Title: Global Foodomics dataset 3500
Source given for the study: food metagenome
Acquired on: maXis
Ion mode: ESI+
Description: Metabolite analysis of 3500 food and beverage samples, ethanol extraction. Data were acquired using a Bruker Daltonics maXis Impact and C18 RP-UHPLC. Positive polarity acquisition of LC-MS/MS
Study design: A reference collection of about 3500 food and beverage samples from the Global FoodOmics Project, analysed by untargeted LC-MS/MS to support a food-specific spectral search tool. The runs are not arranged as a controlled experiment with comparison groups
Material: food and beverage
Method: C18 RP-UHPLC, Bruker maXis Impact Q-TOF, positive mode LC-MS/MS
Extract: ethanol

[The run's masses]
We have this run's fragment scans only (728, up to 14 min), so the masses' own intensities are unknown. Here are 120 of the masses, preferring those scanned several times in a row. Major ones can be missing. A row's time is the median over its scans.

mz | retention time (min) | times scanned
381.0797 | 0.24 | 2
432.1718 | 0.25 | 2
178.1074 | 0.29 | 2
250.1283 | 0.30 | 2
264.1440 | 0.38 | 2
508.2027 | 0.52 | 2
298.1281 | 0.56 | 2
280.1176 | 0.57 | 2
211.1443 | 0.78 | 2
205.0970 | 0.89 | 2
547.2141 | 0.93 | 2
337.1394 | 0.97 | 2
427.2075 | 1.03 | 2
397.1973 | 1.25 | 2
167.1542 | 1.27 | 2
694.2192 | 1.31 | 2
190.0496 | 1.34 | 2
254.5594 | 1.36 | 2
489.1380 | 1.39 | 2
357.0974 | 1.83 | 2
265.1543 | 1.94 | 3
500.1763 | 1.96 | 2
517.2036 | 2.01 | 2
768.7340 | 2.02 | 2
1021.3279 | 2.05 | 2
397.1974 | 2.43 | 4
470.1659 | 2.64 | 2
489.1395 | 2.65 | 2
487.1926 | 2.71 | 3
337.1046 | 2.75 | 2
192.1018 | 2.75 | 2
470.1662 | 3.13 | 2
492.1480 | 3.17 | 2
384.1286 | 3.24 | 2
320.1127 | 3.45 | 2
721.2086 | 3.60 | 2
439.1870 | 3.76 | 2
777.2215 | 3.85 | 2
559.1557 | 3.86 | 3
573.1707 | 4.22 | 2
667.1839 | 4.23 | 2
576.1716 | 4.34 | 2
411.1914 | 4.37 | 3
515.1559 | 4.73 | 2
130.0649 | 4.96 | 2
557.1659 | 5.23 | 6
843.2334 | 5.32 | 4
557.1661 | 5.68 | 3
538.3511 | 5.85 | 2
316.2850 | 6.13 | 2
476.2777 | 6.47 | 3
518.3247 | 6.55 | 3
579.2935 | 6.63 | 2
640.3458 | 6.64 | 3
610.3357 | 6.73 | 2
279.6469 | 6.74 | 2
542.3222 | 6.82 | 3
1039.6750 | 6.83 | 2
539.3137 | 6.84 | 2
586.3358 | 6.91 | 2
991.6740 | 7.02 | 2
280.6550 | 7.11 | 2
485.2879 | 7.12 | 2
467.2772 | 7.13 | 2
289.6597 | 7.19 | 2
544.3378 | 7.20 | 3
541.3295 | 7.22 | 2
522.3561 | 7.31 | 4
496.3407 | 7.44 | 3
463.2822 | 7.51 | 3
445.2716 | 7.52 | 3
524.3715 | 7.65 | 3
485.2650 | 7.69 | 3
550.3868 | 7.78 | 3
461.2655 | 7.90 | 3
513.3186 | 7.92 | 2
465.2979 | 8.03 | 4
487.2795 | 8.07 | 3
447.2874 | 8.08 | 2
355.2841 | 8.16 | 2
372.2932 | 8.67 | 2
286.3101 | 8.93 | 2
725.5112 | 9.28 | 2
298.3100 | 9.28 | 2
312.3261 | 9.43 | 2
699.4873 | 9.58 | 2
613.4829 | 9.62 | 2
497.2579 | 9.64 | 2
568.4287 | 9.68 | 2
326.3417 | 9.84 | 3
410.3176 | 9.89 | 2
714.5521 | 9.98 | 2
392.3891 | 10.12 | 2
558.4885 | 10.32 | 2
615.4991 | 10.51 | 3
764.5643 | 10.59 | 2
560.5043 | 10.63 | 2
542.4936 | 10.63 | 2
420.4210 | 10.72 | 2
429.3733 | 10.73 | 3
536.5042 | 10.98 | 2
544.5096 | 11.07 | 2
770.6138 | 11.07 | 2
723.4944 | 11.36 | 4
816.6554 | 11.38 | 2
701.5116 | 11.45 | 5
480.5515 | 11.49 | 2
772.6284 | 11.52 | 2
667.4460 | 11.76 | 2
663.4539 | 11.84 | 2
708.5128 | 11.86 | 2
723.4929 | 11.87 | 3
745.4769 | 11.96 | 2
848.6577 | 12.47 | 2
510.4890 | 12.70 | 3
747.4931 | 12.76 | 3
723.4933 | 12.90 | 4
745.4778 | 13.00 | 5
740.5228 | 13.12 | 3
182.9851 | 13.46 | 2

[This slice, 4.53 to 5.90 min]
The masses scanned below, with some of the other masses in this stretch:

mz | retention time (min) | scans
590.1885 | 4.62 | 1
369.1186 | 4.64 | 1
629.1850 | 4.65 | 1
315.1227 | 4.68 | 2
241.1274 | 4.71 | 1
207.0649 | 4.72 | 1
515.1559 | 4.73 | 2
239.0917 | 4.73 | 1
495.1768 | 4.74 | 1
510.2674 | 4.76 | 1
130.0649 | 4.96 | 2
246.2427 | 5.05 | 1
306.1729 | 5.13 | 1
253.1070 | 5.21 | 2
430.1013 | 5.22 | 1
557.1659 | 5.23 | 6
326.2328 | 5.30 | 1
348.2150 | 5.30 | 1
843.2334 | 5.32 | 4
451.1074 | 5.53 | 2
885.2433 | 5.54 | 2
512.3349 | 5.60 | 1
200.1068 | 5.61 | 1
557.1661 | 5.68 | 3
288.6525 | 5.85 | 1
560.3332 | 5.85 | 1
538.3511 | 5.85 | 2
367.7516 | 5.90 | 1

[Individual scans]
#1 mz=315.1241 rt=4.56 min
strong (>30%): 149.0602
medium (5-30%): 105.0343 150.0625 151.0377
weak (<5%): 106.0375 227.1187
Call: [M+H]+ of C18H18O5; probably Diethylene glycol dibenzoate, O=C(OCCOCCOC(=O)c1ccccc1)c1ccccc1 or a near isomer.
Annotated peaks:
149.0602 C9H9O2+
105.0343 C7H5O+
Chance of each structure for C18H18O5 [M+H]+:
Diethylene glycol dibenzoate, O=C(OCCOCCOC(=O)c1ccccc1)c1ccccc1: 42%
other: 58%

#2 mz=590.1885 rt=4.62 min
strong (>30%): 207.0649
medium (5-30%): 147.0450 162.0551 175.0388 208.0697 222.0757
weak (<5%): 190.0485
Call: Ion formula probably C28H32NO13+.
Annotated peaks:
222.0757 C11H12NO4+
207.0649 C11H11O4+
175.0388 C10H7O3+
162.0551 C9H8NO2+
147.0450 C9H7O2+

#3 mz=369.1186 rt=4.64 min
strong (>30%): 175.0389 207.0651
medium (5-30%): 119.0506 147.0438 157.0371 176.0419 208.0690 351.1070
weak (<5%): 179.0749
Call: The ion is C17H21O9+. Class: Cinnamic acids and derivatives.
Annotated peaks:
351.1070 C17H19O8+ (H2O lost)
207.0651 C11H11O4+
175.0389 C10H7O3+
147.0438 C9H7O2+

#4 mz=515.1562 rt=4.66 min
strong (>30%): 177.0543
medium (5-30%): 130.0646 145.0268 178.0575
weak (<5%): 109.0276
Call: The ion is C26H27O11+.
Annotated peaks:
177.0543 C10H9O3+
109.0276 C6H5O2+

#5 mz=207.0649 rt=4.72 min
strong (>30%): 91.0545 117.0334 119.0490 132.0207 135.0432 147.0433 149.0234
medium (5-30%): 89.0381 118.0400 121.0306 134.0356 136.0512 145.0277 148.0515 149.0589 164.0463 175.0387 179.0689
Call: The ion is C11H11O4+. Class: Cinnamic acids and derivatives. Possibly formed in the source.
Annotated peaks:
175.0387 C10H7O3+ (CH4O lost)
164.0463 C9H8O3+•
149.0589 C9H9O2+ (C2H2O2 lost)
149.0234 C8H5O3+ (C3H6O lost)
148.0515 C9H8O2+•
147.0433 C9H7O2+ (C2H4O2 lost)
145.0277 C9H5O2+ (C2H6O2 lost)
136.0512 C8H8O2+•
135.0432 C8H7O2+ (C3H4O2 lost)
134.0356 C8H6O2+•
119.0490 C8H7O+ (C3H4O3 lost)
117.0334 C8H5O+ (C3H6O3 lost)
91.0545 C7H7+
89.0381 C7H5+

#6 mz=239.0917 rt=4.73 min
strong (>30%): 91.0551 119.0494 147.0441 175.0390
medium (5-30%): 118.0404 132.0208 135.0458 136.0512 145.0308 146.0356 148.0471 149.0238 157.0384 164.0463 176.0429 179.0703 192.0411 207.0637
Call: Tentatively Methyl sinapate, COC(=O)C=Cc1cc(OC)c(O)c(OC)c1 (C12H14O5, [M+H]+). Class: Cinnamic acids and derivatives.
Annotated peaks:
192.0411 C10H8O4+•
179.0703 C10H11O3+ (C2H4O2 lost)
175.0390 C10H7O3+
164.0463 C9H8O3+•
149.0238 C8H5O3+ (C4H10O2 lost)
147.0441 C9H7O2+ (C3H8O3 lost)
119.0494 C8H7O+
91.0551 C7H7+
Chance of each structure for C12H14O5 [M+H]+:
Methyl sinapate, COC(=O)C=Cc1cc(OC)c(O)c(OC)c1: 57%
methyl 5-hydroxy-4-methoxy-2-(1-methoxyethenyl)benzoate, C=C(OC)c1cc(OC)c(O)cc1C(=O)OC: 10%
other: 33%

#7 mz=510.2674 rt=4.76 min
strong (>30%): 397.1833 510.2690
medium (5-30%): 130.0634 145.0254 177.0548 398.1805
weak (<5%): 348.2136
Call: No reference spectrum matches. Formula candidates: C24H41NNaO9+, score 0.45. Precursor loses C6H10O5 to 348.2136.

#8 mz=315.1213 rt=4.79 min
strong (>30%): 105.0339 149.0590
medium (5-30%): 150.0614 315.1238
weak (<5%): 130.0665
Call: [M+H]+ of C18H18O5; probably Diethylene glycol dibenzoate, O=C(OCCOCCOC(=O)c1ccccc1)c1ccccc1 or a near isomer.
Annotated peaks:
315.1238 C18H19O5+ precursor
149.0590 C9H9O2+
105.0339 C7H5O+
Chance of each structure for C18H18O5 [M+H]+:
Diethylene glycol dibenzoate, O=C(OCCOCCOC(=O)c1ccccc1)c1ccccc1: 42%
other: 58%

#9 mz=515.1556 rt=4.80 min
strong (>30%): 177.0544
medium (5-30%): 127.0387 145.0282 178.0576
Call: Likely formula C26H26O11 ([M+H]+, ion C26H27O11+). Class: Cinnamic acids and derivatives.
Annotated peaks:
177.0544 C10H9O3+
145.0282 C9H5O2+
127.0387 C6H7O3+
Chance of each structure for C26H28O12 [M+H-H2O]+:
COc1cc(C=CC(=O)OC2C(O)C(O)C(O)C(OC(=O)C=Cc3ccc(O)c(OC)c3)C2O)ccc1O: 9%
COc1cc(C=CC(=O)OC2C(O)C(O)C(OC(=O)C=Cc3ccc(O)c(OC)c3)C(O)C2O)ccc1O: 6%
other: 85%

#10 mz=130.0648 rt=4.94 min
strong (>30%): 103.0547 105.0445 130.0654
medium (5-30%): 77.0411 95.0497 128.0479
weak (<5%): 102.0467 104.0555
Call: [M+H]+ of Quinoline (C9H7N); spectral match. c1ccc2ncccc2c1 The spectrum does not separate it from Isoquinoline (c1ccc2cnccc2c1). Belongs to Organoheterocyclic compounds > Quinolines and derivatives.
Annotated peaks:
130.0654 C9H8N+ precursor
103.0547 C8H7+ (HCN lost)

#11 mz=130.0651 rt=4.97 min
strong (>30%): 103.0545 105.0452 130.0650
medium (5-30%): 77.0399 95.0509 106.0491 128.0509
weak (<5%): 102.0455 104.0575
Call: Ion formula probably C9H8N+. Possibly formed in the source.

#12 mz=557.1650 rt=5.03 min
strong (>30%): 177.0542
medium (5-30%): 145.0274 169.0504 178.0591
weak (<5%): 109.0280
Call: The ion is C28H29O12+. Class: Cinnamic acids and derivatives.
Annotated peaks:
177.0542 C10H9O3+
169.0504 C8H9O4+
109.0280 C6H5O2+

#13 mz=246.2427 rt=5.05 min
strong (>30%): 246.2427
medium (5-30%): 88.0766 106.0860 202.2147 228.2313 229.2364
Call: The ion is C14H32NO2+. This scan alone may not settle the call.
Annotated peaks:
246.2427 C14H32NO2+ precursor
228.2313 C14H30NO+ (H2O lost)
106.0860 C4H12NO2+
88.0766 C4H10NO+
Chance of each structure for C14H28O2 [M+NH4]+:
Myristic acid, CCCCCCCCCCCCCC(=O)O: 27%
other: 73%

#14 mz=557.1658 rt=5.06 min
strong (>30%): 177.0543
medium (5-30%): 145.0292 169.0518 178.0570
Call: The ion is C28H29O12+. Class: Cinnamic acids and derivatives.
Annotated peaks:
177.0543 C10H9O3+
145.0292 C9H5O2+

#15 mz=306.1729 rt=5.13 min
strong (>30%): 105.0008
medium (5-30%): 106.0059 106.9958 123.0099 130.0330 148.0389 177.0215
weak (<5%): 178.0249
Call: Ion formula probably C14H28NO4S+. Class: Carboxylic acids and derivatives.
Annotated peaks:
177.0215 C6H9O4S+
130.0330 C5H8NOS+
105.0008 C3H5O2S+
Chance of each structure for C14H27NO4S [M+H]+:
CCCCCCCCOC(=O)CCSCC(N)C(=O)O (in silico): 10%
CCCCCC(CC)NC(CSCCC(=O)O)C(=O)O (in silico): 4%
other: 86%

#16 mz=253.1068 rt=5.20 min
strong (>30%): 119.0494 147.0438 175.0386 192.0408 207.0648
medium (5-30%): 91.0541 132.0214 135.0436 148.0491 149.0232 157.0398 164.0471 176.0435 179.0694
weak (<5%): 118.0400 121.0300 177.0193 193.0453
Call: Tentatively ethyl (E)-3-(4-hydroxy-3,5-dimethoxyphenyl)prop-2-enoate, CCOC(=O)C=Cc1cc(OC)c(O)c(OC)c1 (C13H16O5, [M+H]+). Class: Cinnamic acids and derivatives.
Annotated peaks:
207.0648 C11H11O4+ (C2H6O lost)
192.0408 C10H8O4+•
179.0694 C10H11O3+ (C3H6O2 lost)
175.0386 C10H7O3+
164.0471 C9H8O3+•
149.0232 C8H5O3+
147.0438 C9H7O2+
135.0436 C8H7O2+
119.0494 C8H7O+
91.0541 C7H7+
Chance of each structure for C13H16O5 [M+H]+:
ethyl (E)-3-(4-hydroxy-3,5-dimethoxyphenyl)prop-2-enoate, CCOC(=O)C=Cc1cc(OC)c(O)c(OC)c1: 62%
other: 38%

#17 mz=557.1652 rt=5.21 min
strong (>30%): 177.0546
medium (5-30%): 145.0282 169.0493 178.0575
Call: The ion is C28H29O12+. Class: Cinnamic acids and derivatives.
Annotated peaks:
177.0546 C10H9O3+
169.0493 C8H9O4+
145.0282 C9H5O2+

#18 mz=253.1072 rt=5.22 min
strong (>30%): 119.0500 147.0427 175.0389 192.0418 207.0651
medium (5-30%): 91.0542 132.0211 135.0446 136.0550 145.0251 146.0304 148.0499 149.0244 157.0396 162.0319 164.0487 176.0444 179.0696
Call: The ion is C13H17O5+. Class: Cinnamic acids and derivatives.
Annotated peaks:
207.0651 C11H11O4+ (C2H6O lost)
192.0418 C10H8O4+•
179.0696 C10H11O3+ (C3H6O2 lost)
175.0389 C10H7O3+
135.0446 C8H7O2+
119.0500 C8H7O+
91.0542 C7H7+

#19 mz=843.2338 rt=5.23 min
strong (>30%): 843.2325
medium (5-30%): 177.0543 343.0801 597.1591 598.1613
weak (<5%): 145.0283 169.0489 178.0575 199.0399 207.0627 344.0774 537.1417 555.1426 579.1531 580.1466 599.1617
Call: Tentatively COc1cc(C=CC(=O)OCC2OC(COC(C)=O)(OC3OC(COC(C)=O)C(O)C(O)C3OC(C)=O)C(OC(=O)C=Cc3ccc(O)c(OC)c3)C2O)ccc1O or a related isomer (C38H44O20, [M+Na]+). Class: Carboxylic acids and derivatives.
Annotated peaks:
843.2325 C38H44NaO20+ precursor
555.1426 C17H31O20+
207.0627 C9H12NaO4+
199.0399 C12H7O3+
177.0543 C10H9O3+
169.0489 C8H9O4+
145.0283 C9H5O2+
Chance of each structure for C38H44O20 [M+Na]+:
COc1cc(C=CC(=O)OCC2OC(COC(C)=O)(OC3OC(COC(C)=O)C(O)C(O)C3OC(C)=O)C(OC(=O)C=Cc3ccc(O)c(OC)c3)C2O)ccc1O: 8%
COc1cc(C=CC(=O)OCC2OC(CO)(OC3OC(COC(C)=O)C(O)C(O)C3OC(C)=O)C(OC(=O)C=Cc3ccc(O)c(OC)c3)C2OC(C)=O)ccc1O (in silico): 6%
COc1cc(C=CC(=O)OCC2OC(CO)(OC3OC(COC(C)=O)C(O)C(OC(C)=O)C3O)C(OC(=O)C=Cc3ccc(O)c(OC)c3)C2OC(C)=O)ccc1O (in silico): 3%
other: 83%

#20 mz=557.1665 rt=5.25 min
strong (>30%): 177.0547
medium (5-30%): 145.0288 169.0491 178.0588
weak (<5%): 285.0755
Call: The ion is C28H29O12+. Class: Cinnamic acids and derivatives.
Annotated peaks:
285.0755 C16H13O5+
177.0547 C10H9O3+
169.0491 C8H9O4+
145.0288 C9H5O2+

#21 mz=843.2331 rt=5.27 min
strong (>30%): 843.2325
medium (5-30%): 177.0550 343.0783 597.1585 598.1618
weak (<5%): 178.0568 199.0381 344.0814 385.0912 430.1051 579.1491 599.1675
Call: Tentatively COc1cc(C=CC(=O)OCC2OC(COC(C)=O)(OC3OC(COC(C)=O)C(O)C(O)C3OC(C)=O)C(OC(=O)C=Cc3ccc(O)c(OC)c3)C2O)ccc1O or a related isomer (C38H44O20, [M+Na]+). Class: Carboxylic acids and derivatives.
Annotated peaks:
843.2325 C38H44NaO20+ precursor
343.0783 C16H16NaO7+
199.0381 C12H7O3+
177.0550 C10H9O3+
Chance of each structure for C38H44O20 [M+Na]+:
COc1cc(C=CC(=O)OCC2OC(COC(C)=O)(OC3OC(COC(C)=O)C(O)C(O)C3OC(C)=O)C(OC(=O)C=Cc3ccc(O)c(OC)c3)C2O)ccc1O: 8%
COc1cc(C=CC(=O)OCC2OC(CO)(OC3OC(COC(C)=O)C(O)C(O)C3OC(C)=O)C(OC(=O)C=Cc3ccc(O)c(OC)c3)C2OC(C)=O)ccc1O (in silico): 6%
COc1cc(C=CC(=O)OCC2OC(CO)(OC3OC(COC(C)=O)C(O)C(OC(C)=O)C3O)C(OC(=O)C=Cc3ccc(O)c(OC)c3)C2OC(C)=O)ccc1O (in silico): 3%
other: 83%

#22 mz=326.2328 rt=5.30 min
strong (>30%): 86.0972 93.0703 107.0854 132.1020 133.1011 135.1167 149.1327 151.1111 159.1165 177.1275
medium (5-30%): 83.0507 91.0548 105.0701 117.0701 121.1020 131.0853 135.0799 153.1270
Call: C18H32NO4+ fits the precursor's mass; [M+H]+ of C18H31NO4. Structure not assigned.
Annotated peaks:
177.1275 C12H17O+
159.1165 C12H15+
153.1270 C10H17O+
151.1111 C10H15O+
149.1327 C11H17+
135.1167 C10H15+
135.0799 C9H11O+
133.1011 C10H13+
132.1020 C6H14NO2+
131.0853 C10H11+
121.1020 C9H13+
117.0701 C9H9+
107.0854 C8H11+
105.0701 C8H9+
93.0703 C7H9+
91.0548 C7H7+
86.0972 C5H12N+

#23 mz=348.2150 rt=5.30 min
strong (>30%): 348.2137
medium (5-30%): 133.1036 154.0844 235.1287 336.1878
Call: Elutes with scan 22, and together they fit one molecule, C18H31NO4, as [M+H]+ there and [M+Na]+ here. That would make the ion C18H31NNaO4+.

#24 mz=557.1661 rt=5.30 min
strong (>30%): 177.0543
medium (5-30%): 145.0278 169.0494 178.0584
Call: The ion is C28H29O12+. Class: Cinnamic acids and derivatives.
Annotated peaks:
177.0543 C10H9O3+
169.0494 C8H9O4+
145.0278 C9H5O2+

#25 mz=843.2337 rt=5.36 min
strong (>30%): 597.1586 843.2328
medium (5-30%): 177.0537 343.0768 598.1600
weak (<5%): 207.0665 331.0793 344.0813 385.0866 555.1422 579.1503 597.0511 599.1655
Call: Tentatively COc1cc(C=CC(=O)OCC2OC(COC(C)=O)(OC3OC(COC(C)=O)C(O)C(O)C3OC(C)=O)C(OC(=O)C=Cc3ccc(O)c(OC)c3)C2O)ccc1O or a related isomer (C38H44O20, [M+Na]+). Class: Carboxylic acids and derivatives.
Annotated peaks:
843.2328 C38H44NaO20+ precursor
597.0511 C25H18NaO16+
555.1422 C17H31O20+
331.0793 C15H16NaO7+
177.0537 C10H9O3+
Chance of each structure for C38H44O20 [M+Na]+:
COc1cc(C=CC(=O)OCC2OC(COC(C)=O)(OC3OC(COC(C)=O)C(O)C(O)C3OC(C)=O)C(OC(=O)C=Cc3ccc(O)c(OC)c3)C2O)ccc1O: 8%
COc1cc(C=CC(=O)OCC2OC(CO)(OC3OC(COC(C)=O)C(O)C(O)C3OC(C)=O)C(OC(=O)C=Cc3ccc(O)c(OC)c3)C2OC(C)=O)ccc1O (in silico): 6%
COc1cc(C=CC(=O)OCC2OC(CO)(OC3OC(COC(C)=O)C(O)C(OC(C)=O)C3O)C(OC(=O)C=Cc3ccc(O)c(OC)c3)C2OC(C)=O)ccc1O (in silico): 3%
other: 83%

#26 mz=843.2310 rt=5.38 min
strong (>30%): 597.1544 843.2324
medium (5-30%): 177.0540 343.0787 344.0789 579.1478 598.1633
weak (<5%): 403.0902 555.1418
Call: The ion is C38H44NaO20+. Class: Carboxylic acids and derivatives.
Annotated peaks:
843.2324 C38H44NaO20+ precursor
555.1418 C17H31O20+
344.0789 C23H13NaO2+•
343.0787 C16H16NaO7+
177.0540 C10H9O3+

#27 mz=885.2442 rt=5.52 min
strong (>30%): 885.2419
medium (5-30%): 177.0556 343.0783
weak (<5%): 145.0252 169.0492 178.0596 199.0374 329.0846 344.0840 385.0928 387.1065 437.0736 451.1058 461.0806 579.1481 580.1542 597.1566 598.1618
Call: [M+Na]+ of C40H46O21: COc1cc(C=CC(=O)OCC2OC(COC(C)=O)(OC3OC(COC(C)=O)C(OC(C)=O)C(O)C3OC(C)=O)C(OC(=O)C=Cc3ccc(O)c(OC)c3)C2O)ccc1O, or an isomer much like it. Class: Carboxylic acids and derivatives.
Annotated peaks:
885.2419 C40H46NaO21+ precursor
597.1566 C28H30NaO13+
385.0928 C20H17O8+
343.0783 C16H16NaO7+
329.0846 C12H18NaO9+
199.0374 C10H8NaO3+
177.0556 C10H9O3+
169.0492 C8H9O4+
145.0252 C7H6NaO2+
Chance of each structure for C40H46O21 [M+Na]+:
COc1cc(C=CC(=O)OCC2OC(COC(C)=O)(OC3OC(COC(C)=O)C(OC(C)=O)C(O)C3OC(C)=O)C(OC(=O)C=Cc3ccc(O)c(OC)c3)C2O)ccc1O: 17%
COc1cc(C=CC(=O)OCC2OC(COC(C)=O)(OC3OC(COC(C)=O)C(O)C(OC(C)=O)C3OC(C)=O)C(OC(=O)C=Cc3ccc(O)c(OC)c3)C2O)ccc1O: 10%
COc1cc(C=CC(=O)OCC2OC(COC(C)=O)(OC3OC(COC(C)=O)C(OC(C)=O)C(OC(C)=O)C3O)C(OC(=O)C=Cc3ccc(O)c(OC)c3)C2O)ccc1O: 6%
COc1cc(C=CC(=O)OCC2OC(CO)(OC3OC(COC(C)=O)C(OC(C)=O)C(O)C3OC(C)=O)C(OC(=O)C=Cc3ccc(OC(C)=O)c(OC)c3)C2O)ccc1O (in silico): 4%
other: 63%

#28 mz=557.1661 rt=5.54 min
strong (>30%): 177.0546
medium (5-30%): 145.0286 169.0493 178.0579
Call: The ion is C28H29O12+. Class: Cinnamic acids and derivatives.
Annotated peaks:
177.0546 C10H9O3+
169.0493 C8H9O4+
145.0286 C9H5O2+

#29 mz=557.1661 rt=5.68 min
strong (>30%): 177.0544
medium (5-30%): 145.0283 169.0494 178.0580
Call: The ion is C28H29O12+. Class: Cinnamic acids and derivatives.
Annotated peaks:
177.0544 C10H9O3+
169.0494 C8H9O4+
145.0283 C9H5O2+

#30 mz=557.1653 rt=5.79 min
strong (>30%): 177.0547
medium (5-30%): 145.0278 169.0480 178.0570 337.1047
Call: The ion is C28H29O12+. Class: Cinnamic acids and derivatives.
Annotated peaks:
177.0547 C10H9O3+
145.0278 C9H5O2+

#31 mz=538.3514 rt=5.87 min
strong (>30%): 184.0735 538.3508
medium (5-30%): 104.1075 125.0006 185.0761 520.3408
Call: Likely formula C26H52NO8P ([M+H]+, ion C26H53NO8P+). Class: Glycerophospholipids.
Annotated peaks:
538.3508 C26H53NO8P+ precursor
520.3408 C26H51NO7P+ (H2O lost)
184.0735 C5H15NO4P+
125.0006 C2H6O4P+
104.1075 C5H14NO+

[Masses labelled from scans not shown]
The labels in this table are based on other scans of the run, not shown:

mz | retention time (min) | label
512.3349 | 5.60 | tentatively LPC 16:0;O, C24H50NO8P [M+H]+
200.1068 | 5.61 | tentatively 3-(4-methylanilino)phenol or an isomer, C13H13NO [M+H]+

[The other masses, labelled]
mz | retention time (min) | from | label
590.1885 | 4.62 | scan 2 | tentatively C28H32NO13+
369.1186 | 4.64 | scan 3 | C17H21O9+
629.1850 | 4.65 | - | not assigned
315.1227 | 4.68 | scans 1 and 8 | likely Diethylene glycol dibenzoate or an isomer, C18H18O5 [M+H]+, usually a lab contaminant
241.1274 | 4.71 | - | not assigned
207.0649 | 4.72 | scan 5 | C11H11O4+
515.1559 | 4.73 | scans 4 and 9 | probably C26H26O11 [M+H]+
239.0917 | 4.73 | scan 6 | tentatively Methyl sinapate, C12H14O5 [M+H]+
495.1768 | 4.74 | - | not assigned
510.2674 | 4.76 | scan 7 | not assigned
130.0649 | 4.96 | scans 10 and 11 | putatively Quinoline or an isomer, C9H7N [M+H]+
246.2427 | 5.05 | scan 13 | probably C14H32NO2+
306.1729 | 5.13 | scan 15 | tentatively C14H28NO4S+
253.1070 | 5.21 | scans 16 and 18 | tentatively ethyl (E)-3-(4-hydroxy-3,5-dimethoxyphenyl)prop-2-enoate, C13H16O5 [M+H]+
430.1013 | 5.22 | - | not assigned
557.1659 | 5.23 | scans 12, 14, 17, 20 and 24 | C28H29O12+
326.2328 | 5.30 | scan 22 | probably C18H31NO4 [M+H]+
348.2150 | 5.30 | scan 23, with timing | probably [M+Na]+ of the molecule that gives 326.2328 (C18H31NO4)
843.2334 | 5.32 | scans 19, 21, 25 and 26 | tentatively COc1cc(C=CC(=O)OCC2OC(COC(C)=O)(OC3OC(COC(C)=O)C(O)C(O)C3OC(C)=O)C(OC(=O)C=Cc3ccc(O)c(OC)c3)C2O)ccc1O or an isomer, C38H44O20 [M+Na]+
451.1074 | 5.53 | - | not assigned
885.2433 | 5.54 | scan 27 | COc1cc(C=CC(=O)OCC2OC(COC(C)=O)(OC3OC(COC(C)=O)C(OC(C)=O)C(O)C3OC(C)=O)C(OC(=O)C=Cc3ccc(O)c(OC)c3)C2O)ccc1O or an isomer, C40H46O21 [M+Na]+
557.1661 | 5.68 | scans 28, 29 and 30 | C28H29O12+
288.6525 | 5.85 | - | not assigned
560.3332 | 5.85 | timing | probably [M+Na]+ of the molecule that gives 538.3511 (C26H52NO8P)
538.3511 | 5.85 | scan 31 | probably C26H52NO8P [M+H]+
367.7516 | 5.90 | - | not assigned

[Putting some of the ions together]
- At 5.30 min, 2 masses probably come from one molecule, C18H31NO4: 326.2328 [M+H]+ and 348.2150 [M+Na]+.
- At 5.85 min, 2 masses probably come from one molecule, C26H52NO8P: 538.3511 [M+H]+ and 560.3332 [M+Na]+.